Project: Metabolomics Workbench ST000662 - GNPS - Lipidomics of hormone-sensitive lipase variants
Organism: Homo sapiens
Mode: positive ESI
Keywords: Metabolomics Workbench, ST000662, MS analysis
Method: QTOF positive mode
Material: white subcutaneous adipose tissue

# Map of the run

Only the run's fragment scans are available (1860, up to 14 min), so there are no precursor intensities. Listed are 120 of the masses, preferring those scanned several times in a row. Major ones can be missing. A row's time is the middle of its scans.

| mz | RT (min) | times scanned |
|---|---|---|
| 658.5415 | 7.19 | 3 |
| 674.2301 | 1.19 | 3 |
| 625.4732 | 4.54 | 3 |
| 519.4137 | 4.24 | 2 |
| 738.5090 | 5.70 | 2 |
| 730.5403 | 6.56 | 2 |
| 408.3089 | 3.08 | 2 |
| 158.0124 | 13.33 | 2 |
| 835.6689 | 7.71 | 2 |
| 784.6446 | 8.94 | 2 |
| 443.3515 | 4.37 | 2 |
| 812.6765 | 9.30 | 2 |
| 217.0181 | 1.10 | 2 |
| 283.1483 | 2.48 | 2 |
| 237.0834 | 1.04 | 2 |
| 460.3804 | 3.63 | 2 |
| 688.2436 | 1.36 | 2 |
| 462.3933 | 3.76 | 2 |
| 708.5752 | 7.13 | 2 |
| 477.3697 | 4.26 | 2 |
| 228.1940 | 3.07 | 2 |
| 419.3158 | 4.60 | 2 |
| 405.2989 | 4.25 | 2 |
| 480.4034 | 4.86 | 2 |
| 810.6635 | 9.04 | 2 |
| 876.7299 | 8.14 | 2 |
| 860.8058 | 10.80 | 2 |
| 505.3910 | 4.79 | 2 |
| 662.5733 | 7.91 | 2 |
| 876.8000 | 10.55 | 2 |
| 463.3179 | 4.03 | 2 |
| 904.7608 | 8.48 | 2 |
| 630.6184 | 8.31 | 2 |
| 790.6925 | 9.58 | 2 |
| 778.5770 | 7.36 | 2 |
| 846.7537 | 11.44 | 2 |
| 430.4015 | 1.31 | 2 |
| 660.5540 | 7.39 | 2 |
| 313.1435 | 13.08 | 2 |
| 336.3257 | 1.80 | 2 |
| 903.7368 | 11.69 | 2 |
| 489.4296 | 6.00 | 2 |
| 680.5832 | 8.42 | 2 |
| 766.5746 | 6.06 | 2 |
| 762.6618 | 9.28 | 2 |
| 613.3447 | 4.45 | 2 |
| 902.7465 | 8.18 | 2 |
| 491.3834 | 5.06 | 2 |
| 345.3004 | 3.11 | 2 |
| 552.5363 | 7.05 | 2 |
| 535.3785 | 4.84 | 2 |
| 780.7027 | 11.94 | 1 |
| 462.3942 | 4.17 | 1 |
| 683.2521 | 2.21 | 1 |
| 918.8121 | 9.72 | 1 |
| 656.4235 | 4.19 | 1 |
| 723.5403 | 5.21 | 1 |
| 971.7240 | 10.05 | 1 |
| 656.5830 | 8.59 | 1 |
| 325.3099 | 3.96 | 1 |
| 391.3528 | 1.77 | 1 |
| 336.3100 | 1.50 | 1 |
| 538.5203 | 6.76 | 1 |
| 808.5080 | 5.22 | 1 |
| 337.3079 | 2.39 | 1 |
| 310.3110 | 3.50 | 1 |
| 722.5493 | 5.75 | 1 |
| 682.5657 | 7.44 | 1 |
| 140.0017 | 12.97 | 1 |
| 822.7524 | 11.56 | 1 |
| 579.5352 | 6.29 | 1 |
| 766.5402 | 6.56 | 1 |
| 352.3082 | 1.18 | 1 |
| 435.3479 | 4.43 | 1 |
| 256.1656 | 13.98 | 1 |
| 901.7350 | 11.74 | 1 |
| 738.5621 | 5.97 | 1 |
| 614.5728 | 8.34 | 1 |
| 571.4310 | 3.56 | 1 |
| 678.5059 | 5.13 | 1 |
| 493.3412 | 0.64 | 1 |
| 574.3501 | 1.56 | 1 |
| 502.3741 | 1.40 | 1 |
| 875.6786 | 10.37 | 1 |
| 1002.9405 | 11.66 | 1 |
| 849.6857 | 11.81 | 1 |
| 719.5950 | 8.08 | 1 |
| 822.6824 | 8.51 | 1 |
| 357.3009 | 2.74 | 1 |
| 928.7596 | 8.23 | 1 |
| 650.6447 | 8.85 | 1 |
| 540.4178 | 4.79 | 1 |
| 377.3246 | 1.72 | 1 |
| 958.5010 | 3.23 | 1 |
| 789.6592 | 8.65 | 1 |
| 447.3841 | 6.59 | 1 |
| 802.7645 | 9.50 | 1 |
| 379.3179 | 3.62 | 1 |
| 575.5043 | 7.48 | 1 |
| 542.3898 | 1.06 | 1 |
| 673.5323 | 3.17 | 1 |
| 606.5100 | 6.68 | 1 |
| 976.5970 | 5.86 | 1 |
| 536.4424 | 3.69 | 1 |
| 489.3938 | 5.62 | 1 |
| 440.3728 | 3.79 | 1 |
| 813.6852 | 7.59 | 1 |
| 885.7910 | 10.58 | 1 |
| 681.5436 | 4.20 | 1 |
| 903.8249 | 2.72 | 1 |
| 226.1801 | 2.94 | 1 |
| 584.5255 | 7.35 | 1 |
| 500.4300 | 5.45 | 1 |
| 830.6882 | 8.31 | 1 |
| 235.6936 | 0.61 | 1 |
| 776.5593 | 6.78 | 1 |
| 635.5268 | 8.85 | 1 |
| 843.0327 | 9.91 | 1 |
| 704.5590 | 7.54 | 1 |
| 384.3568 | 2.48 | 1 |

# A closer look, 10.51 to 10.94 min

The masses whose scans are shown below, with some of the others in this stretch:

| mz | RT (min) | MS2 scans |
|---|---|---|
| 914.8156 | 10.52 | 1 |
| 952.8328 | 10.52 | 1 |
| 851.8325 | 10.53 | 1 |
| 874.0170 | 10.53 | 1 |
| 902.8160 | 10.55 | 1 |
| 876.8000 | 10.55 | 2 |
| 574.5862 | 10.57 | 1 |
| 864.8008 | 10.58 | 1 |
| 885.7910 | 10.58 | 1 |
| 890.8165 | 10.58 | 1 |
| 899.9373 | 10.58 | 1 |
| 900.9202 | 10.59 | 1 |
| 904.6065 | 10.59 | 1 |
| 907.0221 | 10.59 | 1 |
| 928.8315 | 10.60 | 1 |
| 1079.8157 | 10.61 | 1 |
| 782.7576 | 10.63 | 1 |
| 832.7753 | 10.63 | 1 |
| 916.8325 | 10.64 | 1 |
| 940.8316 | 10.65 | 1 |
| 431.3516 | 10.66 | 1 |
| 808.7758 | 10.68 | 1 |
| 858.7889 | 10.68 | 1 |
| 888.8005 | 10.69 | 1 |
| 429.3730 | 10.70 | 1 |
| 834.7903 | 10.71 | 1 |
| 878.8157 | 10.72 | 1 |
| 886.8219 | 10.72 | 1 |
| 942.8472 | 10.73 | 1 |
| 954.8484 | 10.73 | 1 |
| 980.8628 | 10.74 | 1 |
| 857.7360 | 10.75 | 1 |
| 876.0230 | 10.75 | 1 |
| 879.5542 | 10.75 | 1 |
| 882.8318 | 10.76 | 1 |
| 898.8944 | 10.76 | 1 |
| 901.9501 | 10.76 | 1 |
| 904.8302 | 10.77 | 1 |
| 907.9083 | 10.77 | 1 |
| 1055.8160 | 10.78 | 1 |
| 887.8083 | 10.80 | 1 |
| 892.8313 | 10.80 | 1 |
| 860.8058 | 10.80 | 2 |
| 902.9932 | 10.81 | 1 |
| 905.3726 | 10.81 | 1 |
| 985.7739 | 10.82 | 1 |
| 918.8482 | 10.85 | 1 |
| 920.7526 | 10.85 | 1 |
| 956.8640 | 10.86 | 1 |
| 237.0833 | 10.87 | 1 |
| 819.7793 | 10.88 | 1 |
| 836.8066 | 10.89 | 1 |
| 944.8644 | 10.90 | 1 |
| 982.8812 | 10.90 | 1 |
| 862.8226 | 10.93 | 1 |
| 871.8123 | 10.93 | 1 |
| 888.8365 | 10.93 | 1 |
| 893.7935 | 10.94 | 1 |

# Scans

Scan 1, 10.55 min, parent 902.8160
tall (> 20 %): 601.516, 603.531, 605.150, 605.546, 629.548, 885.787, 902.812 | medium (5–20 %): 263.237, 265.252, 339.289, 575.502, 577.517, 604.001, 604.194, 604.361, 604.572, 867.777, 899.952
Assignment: [M+NH4]+ of TG 54:3, C57H104O6 (rule-based lipid annotation).
Peaks: m/z 263.237 C18H31O+; m/z 265.252 C18H33O+; m/z 339.289 C21H39O3+; m/z 575.502 C37H67O4+; m/z 867.777 C57H103O5+ (H2O + NH3 lost); m/z 902.812 precursor

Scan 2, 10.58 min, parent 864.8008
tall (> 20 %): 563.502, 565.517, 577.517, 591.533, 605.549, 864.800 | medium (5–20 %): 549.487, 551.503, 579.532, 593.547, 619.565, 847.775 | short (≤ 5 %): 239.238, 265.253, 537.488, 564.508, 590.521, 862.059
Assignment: triacylglycerol; TG 51:1; C54H102O6; [M+NH4]+.
Peaks: m/z 265.253 C18H33O+; m/z 537.488 C34H65O4+; m/z 549.487 C35H65O4+; m/z 551.503 C35H67O4+; m/z 563.502 C36H67O4+; m/z 577.517 C37H69O4+; m/z 591.533 C38H71O4+; m/z 605.549 C39H73O4+; m/z 619.565 C40H75O4+; m/z 847.775 C54H103O6+ (NH3 lost); m/z 864.800 precursor

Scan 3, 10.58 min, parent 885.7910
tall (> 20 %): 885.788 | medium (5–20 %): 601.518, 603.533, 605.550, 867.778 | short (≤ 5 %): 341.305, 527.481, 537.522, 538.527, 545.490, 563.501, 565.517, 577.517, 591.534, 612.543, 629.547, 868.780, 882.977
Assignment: Appears at about the same time as scan 1, and together they fit one molecule, C57H104O6, as [M+NH4]+ there and [M+H]+ here. So this ion is probably C57H105O6+.
Peaks: m/z 341.305 C21H41O3+; m/z 527.481 C36H63O2+; m/z 565.517 C36H69O4+; m/z 591.534 C38H71O4+; m/z 601.518 C39H69O4+; m/z 603.533 C39H71O4+; m/z 605.550 C39H73O4+; m/z 867.778 C57H103O5+ (H2O lost); m/z 885.788 precursor

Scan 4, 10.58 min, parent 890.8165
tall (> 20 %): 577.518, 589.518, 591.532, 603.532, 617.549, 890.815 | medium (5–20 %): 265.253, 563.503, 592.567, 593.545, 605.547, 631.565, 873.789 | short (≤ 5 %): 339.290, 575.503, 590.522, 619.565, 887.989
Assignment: [M+NH4]+ of TG 53:2, C56H104O6 (rule-based lipid annotation).
Peaks: m/z 265.253 C18H33O+; m/z 563.503 C36H67O4+; m/z 577.518 C37H69O4+; m/z 589.518 C38H69O4+; m/z 592.567 C38H74NO3+; m/z 617.549 C40H73O4+; m/z 631.565 C41H75O4+; m/z 873.789 C56H105O6+ (NH3 lost); m/z 890.815 precursor

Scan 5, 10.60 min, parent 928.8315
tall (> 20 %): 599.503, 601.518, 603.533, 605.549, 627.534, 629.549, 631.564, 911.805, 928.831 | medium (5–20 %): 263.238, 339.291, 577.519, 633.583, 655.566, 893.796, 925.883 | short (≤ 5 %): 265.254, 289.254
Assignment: Level 3: TG 56:4 | C59H106O6 | [M+NH4]+.
Peaks: m/z 263.238 C18H31O+; m/z 265.254 C18H33O+; m/z 289.254 C20H33O+; m/z 339.291 C21H39O3+; m/z 577.519 C37H69O4+; m/z 599.503 C39H67O4+; m/z 601.518 C39H69O4+; m/z 603.533 C39H71O4+; m/z 605.549 C39H73O4+; m/z 627.534 C41H71O4+; m/z 629.549 C41H73O4+; m/z 631.564 C41H75O4+; m/z 633.583 C41H77O4+; m/z 655.566 C43H75O4+; m/z 893.796 C59H105O5+ (H2O + NH3 lost); m/z 911.805 C59H107O6+ (NH3 lost); m/z 928.831 precursor

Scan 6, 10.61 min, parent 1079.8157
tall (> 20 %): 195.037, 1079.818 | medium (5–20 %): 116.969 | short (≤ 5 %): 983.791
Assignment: Best ion formula, uncertain: C65H112N2O8P+. (p = 0.64)

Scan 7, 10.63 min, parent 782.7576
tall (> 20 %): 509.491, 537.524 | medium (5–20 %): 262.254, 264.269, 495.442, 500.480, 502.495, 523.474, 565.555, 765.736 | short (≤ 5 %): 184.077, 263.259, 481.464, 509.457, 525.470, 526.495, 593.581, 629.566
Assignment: Likely formula C49H96O5 ([M+NH4]+, ion C49H100NO5+). (p = 0.97). Likely class: Glycerolipids.
Peaks: m/z 262.254 C18H32N+; m/z 264.269 C18H34N+; m/z 509.491 C33H65O3+; m/z 537.524 C35H69O3+; m/z 565.555 C37H73O3+; m/z 765.736 C49H97O5+ (NH3 lost)

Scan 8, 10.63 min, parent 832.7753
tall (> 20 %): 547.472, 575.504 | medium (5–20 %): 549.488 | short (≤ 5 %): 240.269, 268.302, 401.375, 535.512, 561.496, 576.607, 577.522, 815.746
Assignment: Likely formula C53H98O5 ([M+NH4]+, ion C53H102NO5+). (p = 0.87). Likely class: Glycerolipids.
Peaks: m/z 547.472 C35H63O4+; m/z 549.488 C35H65O4+; m/z 575.504 C37H67O4+

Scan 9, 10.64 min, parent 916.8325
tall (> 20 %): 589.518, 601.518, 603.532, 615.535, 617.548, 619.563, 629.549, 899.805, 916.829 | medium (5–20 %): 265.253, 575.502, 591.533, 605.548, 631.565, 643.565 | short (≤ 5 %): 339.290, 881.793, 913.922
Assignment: triacylglycerol; TG 55:3; C58H106O6; [M+NH4]+.
Peaks: m/z 265.253 C18H33O+; m/z 575.502 C37H67O4+; m/z 589.518 C38H69O4+; m/z 591.533 C38H71O4+; m/z 601.518 C39H69O4+; m/z 615.535 C40H71O4+; m/z 629.549 C41H73O4+; m/z 631.565 C41H75O4+; m/z 643.565 C42H75O4+; m/z 899.805 C58H107O6+ (NH3 lost); m/z 916.829 precursor

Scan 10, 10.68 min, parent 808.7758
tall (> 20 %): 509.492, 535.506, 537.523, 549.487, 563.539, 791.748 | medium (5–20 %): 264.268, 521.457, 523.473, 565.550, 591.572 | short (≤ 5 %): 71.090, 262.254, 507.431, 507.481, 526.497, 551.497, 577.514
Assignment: Likely formula C51H98O5 ([M+NH4]+, ion C51H102NO5+). (p = 0.99). Likely class: Glycerolipids.
Peaks: m/z 509.492 C33H65O3+; m/z 523.473 C33H63O4+; m/z 537.523 C35H69O3+; m/z 563.539 C37H71O3+; m/z 591.572 C39H75O3+; m/z 791.748 C51H99O5+ (NH3 lost)

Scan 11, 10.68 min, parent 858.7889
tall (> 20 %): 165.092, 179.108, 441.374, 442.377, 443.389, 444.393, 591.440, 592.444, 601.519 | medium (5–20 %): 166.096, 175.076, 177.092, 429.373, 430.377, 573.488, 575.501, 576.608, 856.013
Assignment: Best ion formula, uncertain: C55H104NO5+. A better scan would help confirm this. (p = 0.80).
Peaks: m/z 165.092 C10H13O2+; m/z 175.076 C11H11O2+; m/z 177.092 C11H13O2+; m/z 179.108 C11H15O2+; m/z 429.373 C29H49O2+; m/z 441.374 C30H49O2+; m/z 443.389 C30H51O2+; m/z 573.488 C37H65O4+; m/z 576.608 C39H78NO+; m/z 601.519 C39H69O4+

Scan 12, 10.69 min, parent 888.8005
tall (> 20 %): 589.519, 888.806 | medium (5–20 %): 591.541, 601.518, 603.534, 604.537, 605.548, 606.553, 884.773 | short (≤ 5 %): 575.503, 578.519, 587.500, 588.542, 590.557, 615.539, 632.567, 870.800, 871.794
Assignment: Level 3: TG 53:3 | C56H102O6 | [M+NH4]+. Only the total of carbons and double bonds is known.
Peaks: m/z 575.503 C37H67O4+; m/z 578.519 C36H68NO4+; m/z 589.519 C38H69O4+; m/z 601.518 C39H69O4+; m/z 603.534 C39H71O4+; m/z 615.539 C40H71O4+; m/z 888.806 precursor

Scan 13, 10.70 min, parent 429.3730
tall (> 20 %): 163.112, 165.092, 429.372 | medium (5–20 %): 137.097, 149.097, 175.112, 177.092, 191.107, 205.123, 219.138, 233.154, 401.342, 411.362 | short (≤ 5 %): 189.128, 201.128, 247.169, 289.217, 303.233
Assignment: Ion formula C29H49O2+; adduct and structure open. (p = 0.99). Likely class: Prenol lipids.
Peaks: m/z 137.097 C9H13O+; m/z 149.097 C10H13O+; m/z 163.112 C11H15O+; m/z 165.092 C10H13O2+; m/z 175.112 C12H15O+; m/z 177.092 C11H13O2+; m/z 191.107 C12H15O2+; m/z 201.128 C14H17O+; m/z 205.123 C13H17O2+; m/z 219.138 C14H19O2+; m/z 233.154 C15H21O2+; m/z 289.217 C19H29O2+; m/z 303.233 C20H31O2+; m/z 401.342 C27H45O2+ (C2H4 lost); m/z 411.362 C29H47O+ (H2O lost); m/z 429.372 precursor

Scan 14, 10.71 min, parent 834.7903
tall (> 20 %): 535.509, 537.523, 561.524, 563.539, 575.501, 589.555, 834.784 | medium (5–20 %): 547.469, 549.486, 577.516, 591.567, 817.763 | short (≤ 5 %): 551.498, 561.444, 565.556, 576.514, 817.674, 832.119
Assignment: Tentative: TG O-50:2 (C53H100O5, [M+NH4]+). Class: ether triacylglycerol.
Peaks: m/z 535.509 C35H67O3+; m/z 537.523 C35H69O3+; m/z 561.524 C37H69O3+; m/z 589.555 C39H73O3+; m/z 834.784 precursor

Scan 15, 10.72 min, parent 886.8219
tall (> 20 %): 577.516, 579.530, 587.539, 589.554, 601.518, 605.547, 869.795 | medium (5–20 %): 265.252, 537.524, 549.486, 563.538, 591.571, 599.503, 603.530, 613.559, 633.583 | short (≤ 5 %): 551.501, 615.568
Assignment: Likely formula C57H104O5 ([M+NH4]+, ion C57H108NO5+). (p = 0.88). Likely class: Glycerolipids.
Peaks: m/z 265.252 C18H33O+; m/z 537.524 C35H69O3+; m/z 587.539 C39H71O3+; m/z 589.554 C39H73O3+; m/z 591.571 C39H75O3+; m/z 601.518 C39H69O4+; m/z 613.559 C41H73O3+; m/z 633.583 C41H77O4+; m/z 869.795 C57H105O5+ (NH3 lost)

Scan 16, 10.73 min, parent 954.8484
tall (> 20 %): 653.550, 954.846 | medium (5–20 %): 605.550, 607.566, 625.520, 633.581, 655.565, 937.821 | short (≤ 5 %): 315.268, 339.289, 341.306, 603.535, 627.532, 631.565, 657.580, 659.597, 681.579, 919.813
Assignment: Lipid: TG 58:5 (C61H108O6, [M+NH4]+).
Peaks: m/z 315.268 C22H35O+; m/z 339.289 C21H39O3+; m/z 341.306 C21H41O3+; m/z 603.535 C39H71O4+; m/z 605.550 C39H73O4+; m/z 607.566 C39H75O4+; m/z 625.520 C41H69O4+; m/z 631.565 C41H75O4+; m/z 633.581 C41H77O4+; m/z 653.550 C43H73O4+; m/z 655.565 C43H75O4+; m/z 657.580 C43H77O4+; m/z 659.597 C43H79O4+; m/z 681.579 C45H77O4+; m/z 919.813 C61H107O5+ (H2O + NH3 lost); m/z 937.821 C61H109O6+ (NH3 lost); m/z 954.846 precursor

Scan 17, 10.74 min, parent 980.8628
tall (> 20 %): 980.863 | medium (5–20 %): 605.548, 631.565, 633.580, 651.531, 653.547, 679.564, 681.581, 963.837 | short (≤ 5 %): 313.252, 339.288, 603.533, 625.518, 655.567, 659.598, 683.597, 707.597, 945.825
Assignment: Lipid: TG 60:6 (C63H110O6, [M+NH4]+).
Peaks: m/z 313.252 C22H33O+; m/z 603.533 C39H71O4+; m/z 605.548 C39H73O4+; m/z 625.518 C41H69O4+; m/z 631.565 C41H75O4+; m/z 633.580 C41H77O4+; m/z 655.567 C43H75O4+; m/z 659.598 C43H79O4+; m/z 679.564 C45H75O4+; m/z 681.581 C45H77O4+; m/z 683.597 C45H79O4+; m/z 707.597 C47H79O4+; m/z 945.825 C63H109O5+ (H2O + NH3 lost); m/z 963.837 C63H111O6+ (NH3 lost); m/z 980.863 precursor

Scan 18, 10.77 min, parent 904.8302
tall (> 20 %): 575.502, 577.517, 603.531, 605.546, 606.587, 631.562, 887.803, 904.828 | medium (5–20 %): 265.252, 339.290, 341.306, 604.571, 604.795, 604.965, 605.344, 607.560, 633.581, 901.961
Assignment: Formula only (level 4): ion C57H110NO6+; adduct uncertain.
Peaks: m/z 265.252 C18H33O+; m/z 339.290 C21H39O3+; m/z 341.306 C21H41O3+; m/z 575.502 C37H67O4+; m/z 604.571 C39H74NO3+; m/z 606.587 C39H76NO3+; m/z 633.581 C41H77O4+; m/z 904.828 precursor

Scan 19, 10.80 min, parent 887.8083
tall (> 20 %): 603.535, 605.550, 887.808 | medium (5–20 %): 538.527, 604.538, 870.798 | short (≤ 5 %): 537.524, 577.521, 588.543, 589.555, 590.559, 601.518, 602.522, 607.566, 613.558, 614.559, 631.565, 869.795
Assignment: Likely formula C57H106O6 ([M+H]+, ion C57H107O6+). (p = 0.93). Likely class: Glycerolipids.
Peaks: m/z 537.524 C35H69O3+; m/z 577.521 C37H69O4+; m/z 589.555 C39H73O3+; m/z 601.518 C39H69O4+; m/z 603.535 C39H71O4+; m/z 605.550 C39H73O4+; m/z 607.566 C39H75O4+; m/z 613.558 C41H73O3+; m/z 631.565 C41H75O4+; m/z 869.795 C57H105O5+ (H2O lost); m/z 887.808 precursor

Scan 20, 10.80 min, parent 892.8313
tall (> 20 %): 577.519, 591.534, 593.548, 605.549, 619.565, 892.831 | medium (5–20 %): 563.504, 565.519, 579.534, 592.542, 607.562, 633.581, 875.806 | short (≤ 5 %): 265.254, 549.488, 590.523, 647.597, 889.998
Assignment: Level 3: TG 53:1 | C56H106O6 | [M+NH4]+.
Peaks: m/z 265.254 C18H33O+; m/z 563.504 C36H67O4+; m/z 565.519 C36H69O4+; m/z 577.519 C37H69O4+; m/z 579.534 C37H71O4+; m/z 591.534 C38H71O4+; m/z 593.548 C38H73O4+; m/z 605.549 C39H73O4+; m/z 619.565 C40H75O4+; m/z 633.581 C41H77O4+; m/z 875.806 C56H107O6+ (NH3 lost); m/z 892.831 precursor

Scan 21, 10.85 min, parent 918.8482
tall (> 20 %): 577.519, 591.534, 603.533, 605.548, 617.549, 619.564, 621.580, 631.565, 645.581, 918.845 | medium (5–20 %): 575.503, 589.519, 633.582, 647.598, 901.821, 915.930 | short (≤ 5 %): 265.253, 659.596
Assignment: triacylglycerol; TG 55:2; C58H108O6; [M+NH4]+.
Peaks: m/z 265.253 C18H33O+; m/z 575.503 C37H67O4+; m/z 577.519 C37H69O4+; m/z 589.519 C38H69O4+; m/z 591.534 C38H71O4+; m/z 603.533 C39H71O4+; m/z 617.549 C40H73O4+; m/z 619.564 C40H75O4+; m/z 621.580 C40H77O4+; m/z 631.565 C41H75O4+; m/z 633.582 C41H77O4+; m/z 645.581 C42H77O4+; m/z 647.598 C42H79O4+; m/z 901.821 C58H109O6+ (NH3 lost); m/z 918.845 precursor

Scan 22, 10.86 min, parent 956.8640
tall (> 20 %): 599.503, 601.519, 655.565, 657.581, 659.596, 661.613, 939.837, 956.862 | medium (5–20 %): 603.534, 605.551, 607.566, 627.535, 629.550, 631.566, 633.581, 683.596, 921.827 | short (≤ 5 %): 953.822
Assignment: Lipid: TG 58:4 (C61H110O6, [M+NH4]+).
Peaks: m/z 599.503 C39H67O4+; m/z 601.519 C39H69O4+; m/z 603.534 C39H71O4+; m/z 605.551 C39H73O4+; m/z 607.566 C39H75O4+; m/z 627.535 C41H71O4+; m/z 629.550 C41H73O4+; m/z 631.566 C41H75O4+; m/z 633.581 C41H77O4+; m/z 655.565 C43H75O4+; m/z 657.581 C43H77O4+; m/z 659.596 C43H79O4+; m/z 661.613 C43H81O4+; m/z 683.596 C45H79O4+; m/z 921.827 C61H109O5+ (H2O + NH3 lost); m/z 939.837 C61H111O6+ (NH3 lost); m/z 956.862 precursor

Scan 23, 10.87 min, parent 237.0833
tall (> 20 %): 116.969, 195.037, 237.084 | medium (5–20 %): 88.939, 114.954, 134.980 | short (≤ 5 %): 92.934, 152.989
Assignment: Likely inorganic or metal-containing ion. (p = 0.93)

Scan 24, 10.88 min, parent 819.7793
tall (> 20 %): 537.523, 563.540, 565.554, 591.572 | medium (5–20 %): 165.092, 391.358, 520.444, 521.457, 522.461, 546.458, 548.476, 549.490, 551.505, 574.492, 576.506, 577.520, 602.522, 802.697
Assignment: Likely formula C53H102O5 ([M+H]+, ion C53H103O5+). (p = 0.92). Likely class: Glycerolipids.
Peaks: m/z 165.092 C10H13O2+; m/z 391.358 C26H47O2+; m/z 521.457 C33H61O4+; m/z 537.523 C35H69O3+; m/z 549.490 C35H65O4+; m/z 551.505 C35H67O4+; m/z 563.540 C37H71O3+; m/z 565.554 C37H73O3+; m/z 577.520 C37H69O4+; m/z 591.572 C39H75O3+

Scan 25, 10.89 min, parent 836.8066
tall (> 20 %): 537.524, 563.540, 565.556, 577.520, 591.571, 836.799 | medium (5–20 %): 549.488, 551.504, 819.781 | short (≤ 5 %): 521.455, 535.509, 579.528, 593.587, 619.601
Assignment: Elutes with scan 24, and together they fit one molecule, C53H102O5, as [M+H]+ there and [M+NH4]+ here. The ion is then C53H106NO5+.
Peaks: m/z 537.524 C35H69O3+; m/z 551.504 C35H67O4+; m/z 563.540 C37H71O3+; m/z 565.556 C37H73O3+; m/z 591.571 C39H75O3+; m/z 819.781 C53H103O5+ (NH3 lost)

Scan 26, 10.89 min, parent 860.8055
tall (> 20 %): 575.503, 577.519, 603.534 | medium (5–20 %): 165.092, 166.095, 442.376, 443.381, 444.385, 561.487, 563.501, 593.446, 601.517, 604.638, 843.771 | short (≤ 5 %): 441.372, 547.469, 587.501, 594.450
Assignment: Likely formula C55H102O5 ([M+NH4]+, ion C55H106NO5+). (p = 0.92). Likely class: Glycerolipids.
Peaks: m/z 165.092 C10H13O2+; m/z 444.385 C29H50NO2+; m/z 561.487 C36H65O4+; m/z 575.503 C37H67O4+; m/z 577.519 C37H69O4+; m/z 603.534 C39H71O4+; m/z 604.638 C41H82NO+

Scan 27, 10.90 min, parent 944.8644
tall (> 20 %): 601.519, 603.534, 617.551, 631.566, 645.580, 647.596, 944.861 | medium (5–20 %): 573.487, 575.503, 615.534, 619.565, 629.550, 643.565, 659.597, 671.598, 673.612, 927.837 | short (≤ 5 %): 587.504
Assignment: Lipid: TG 57:3 (C60H110O6, [M+NH4]+).
Peaks: m/z 573.487 C37H65O4+; m/z 575.503 C37H67O4+; m/z 587.504 C38H67O4+; m/z 601.519 C39H69O4+; m/z 603.534 C39H71O4+; m/z 615.534 C40H71O4+; m/z 617.551 C40H73O4+; m/z 619.565 C40H75O4+; m/z 629.550 C41H73O4+; m/z 631.566 C41H75O4+; m/z 643.565 C42H75O4+; m/z 645.580 C42H77O4+; m/z 647.596 C42H79O4+; m/z 659.597 C43H79O4+; m/z 671.598 C44H79O4+; m/z 673.612 C44H81O4+; m/z 927.837 C60H111O6+ (NH3 lost); m/z 944.861 precursor

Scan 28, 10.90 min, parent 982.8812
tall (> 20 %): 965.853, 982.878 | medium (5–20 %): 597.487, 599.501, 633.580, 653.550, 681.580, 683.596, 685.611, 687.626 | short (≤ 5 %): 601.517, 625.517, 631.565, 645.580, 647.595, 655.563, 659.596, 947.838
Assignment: Level 3: TG 60:5 | C63H112O6 | [M+NH4]+.
Peaks: m/z 597.487 C39H65O4+; m/z 631.565 C41H75O4+; m/z 633.580 C41H77O4+; m/z 645.580 C42H77O4+; m/z 653.550 C43H73O4+; m/z 659.596 C43H79O4+; m/z 681.580 C45H77O4+; m/z 683.596 C45H79O4+; m/z 685.611 C45H81O4+; m/z 965.853 C63H113O6+ (NH3 lost); m/z 982.878 precursor

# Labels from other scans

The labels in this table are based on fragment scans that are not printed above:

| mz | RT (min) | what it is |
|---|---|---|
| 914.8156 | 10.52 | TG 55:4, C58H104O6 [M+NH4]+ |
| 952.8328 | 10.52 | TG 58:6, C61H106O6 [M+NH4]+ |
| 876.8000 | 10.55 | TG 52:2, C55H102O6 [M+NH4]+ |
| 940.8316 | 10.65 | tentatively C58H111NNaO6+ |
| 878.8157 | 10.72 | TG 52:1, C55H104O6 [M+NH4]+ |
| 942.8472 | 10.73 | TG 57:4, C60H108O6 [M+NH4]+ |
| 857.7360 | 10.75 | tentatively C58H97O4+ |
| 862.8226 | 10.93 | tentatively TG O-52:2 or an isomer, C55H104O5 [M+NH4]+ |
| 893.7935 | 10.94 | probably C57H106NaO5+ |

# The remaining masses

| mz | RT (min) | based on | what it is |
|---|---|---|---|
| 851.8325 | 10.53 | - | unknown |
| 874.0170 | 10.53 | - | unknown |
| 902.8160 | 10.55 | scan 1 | TG 54:3, C57H104O6 [M+NH4]+ |
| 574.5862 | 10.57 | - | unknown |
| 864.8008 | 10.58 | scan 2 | TG 51:1, C54H102O6 [M+NH4]+ |
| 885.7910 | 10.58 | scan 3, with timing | probably [M+H]+ of the molecule that gives 902.8160 (TG 54:3) |
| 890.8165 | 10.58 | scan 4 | TG 53:2, C56H104O6 [M+NH4]+ |
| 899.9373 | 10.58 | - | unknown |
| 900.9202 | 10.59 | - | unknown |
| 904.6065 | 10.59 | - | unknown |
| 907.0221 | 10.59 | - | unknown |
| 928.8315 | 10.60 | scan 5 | TG 56:4, C59H106O6 [M+NH4]+ |
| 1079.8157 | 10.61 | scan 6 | tentatively C65H112N2O8P+ |
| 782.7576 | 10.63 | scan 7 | probably C49H96O5 [M+NH4]+ |
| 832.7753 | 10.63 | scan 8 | probably C53H98O5 [M+NH4]+ |
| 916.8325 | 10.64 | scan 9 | TG 55:3, C58H106O6 [M+NH4]+ |
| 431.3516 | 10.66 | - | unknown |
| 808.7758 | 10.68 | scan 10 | probably C51H98O5 [M+NH4]+ |
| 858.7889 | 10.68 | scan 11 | tentatively C55H104NO5+ |
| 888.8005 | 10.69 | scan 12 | TG 53:3, C56H102O6 [M+NH4]+ |
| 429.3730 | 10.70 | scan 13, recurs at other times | C29H49O2+ (perhaps background, or a peak's tail) |
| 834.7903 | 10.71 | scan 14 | tentatively TG O-50:2 or an isomer, C53H100O5 [M+NH4]+ |
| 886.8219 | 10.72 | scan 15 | probably C57H104O5 [M+NH4]+ |
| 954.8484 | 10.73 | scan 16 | TG 58:5, C61H108O6 [M+NH4]+ |
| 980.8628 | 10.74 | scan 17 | TG 60:6, C63H110O6 [M+NH4]+ |
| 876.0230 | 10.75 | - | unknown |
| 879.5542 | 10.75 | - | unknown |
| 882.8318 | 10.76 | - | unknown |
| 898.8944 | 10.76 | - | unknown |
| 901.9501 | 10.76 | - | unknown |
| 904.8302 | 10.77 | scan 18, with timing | probably [M+NH4]+ of the molecule that gives 887.8083 (C57H106O6) |
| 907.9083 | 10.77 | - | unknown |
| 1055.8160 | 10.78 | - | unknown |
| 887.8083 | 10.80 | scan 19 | probably C57H106O6 [M+H]+ |
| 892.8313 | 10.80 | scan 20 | TG 53:1, C56H106O6 [M+NH4]+ |
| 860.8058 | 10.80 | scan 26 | probably C55H102O5 [M+NH4]+ |
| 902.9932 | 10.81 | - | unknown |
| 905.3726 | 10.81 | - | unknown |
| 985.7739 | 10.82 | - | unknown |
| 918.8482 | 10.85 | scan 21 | TG 55:2, C58H108O6 [M+NH4]+ |
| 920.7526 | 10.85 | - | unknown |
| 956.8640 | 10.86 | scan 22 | TG 58:4, C61H110O6 [M+NH4]+ |
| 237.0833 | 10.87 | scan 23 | probably an inorganic or metal-containing ion |
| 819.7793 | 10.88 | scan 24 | probably C53H102O5 [M+H]+ |
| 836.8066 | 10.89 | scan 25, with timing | probably [M+NH4]+ of the molecule that gives 819.7793 (C53H102O5) |
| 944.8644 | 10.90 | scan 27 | TG 57:3, C60H110O6 [M+NH4]+ |
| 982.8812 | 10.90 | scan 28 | TG 60:5, C63H112O6 [M+NH4]+ |
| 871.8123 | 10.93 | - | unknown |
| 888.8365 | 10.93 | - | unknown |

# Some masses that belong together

- At 10.55 min, 2 masses probably come from one molecule, TG 54:3 (C57H104O6): 902.8160 [M+NH4]+ and 885.7910 [M+H]+.
- At 10.80 min, 2 masses probably come from one molecule, C57H106O6: 887.8083 [M+H]+ and 904.8302 [M+NH4]+.
- At 10.88 min, 2 masses probably come from one molecule, C53H102O5: 819.7793 [M+H]+ and 836.8066 [M+NH4]+.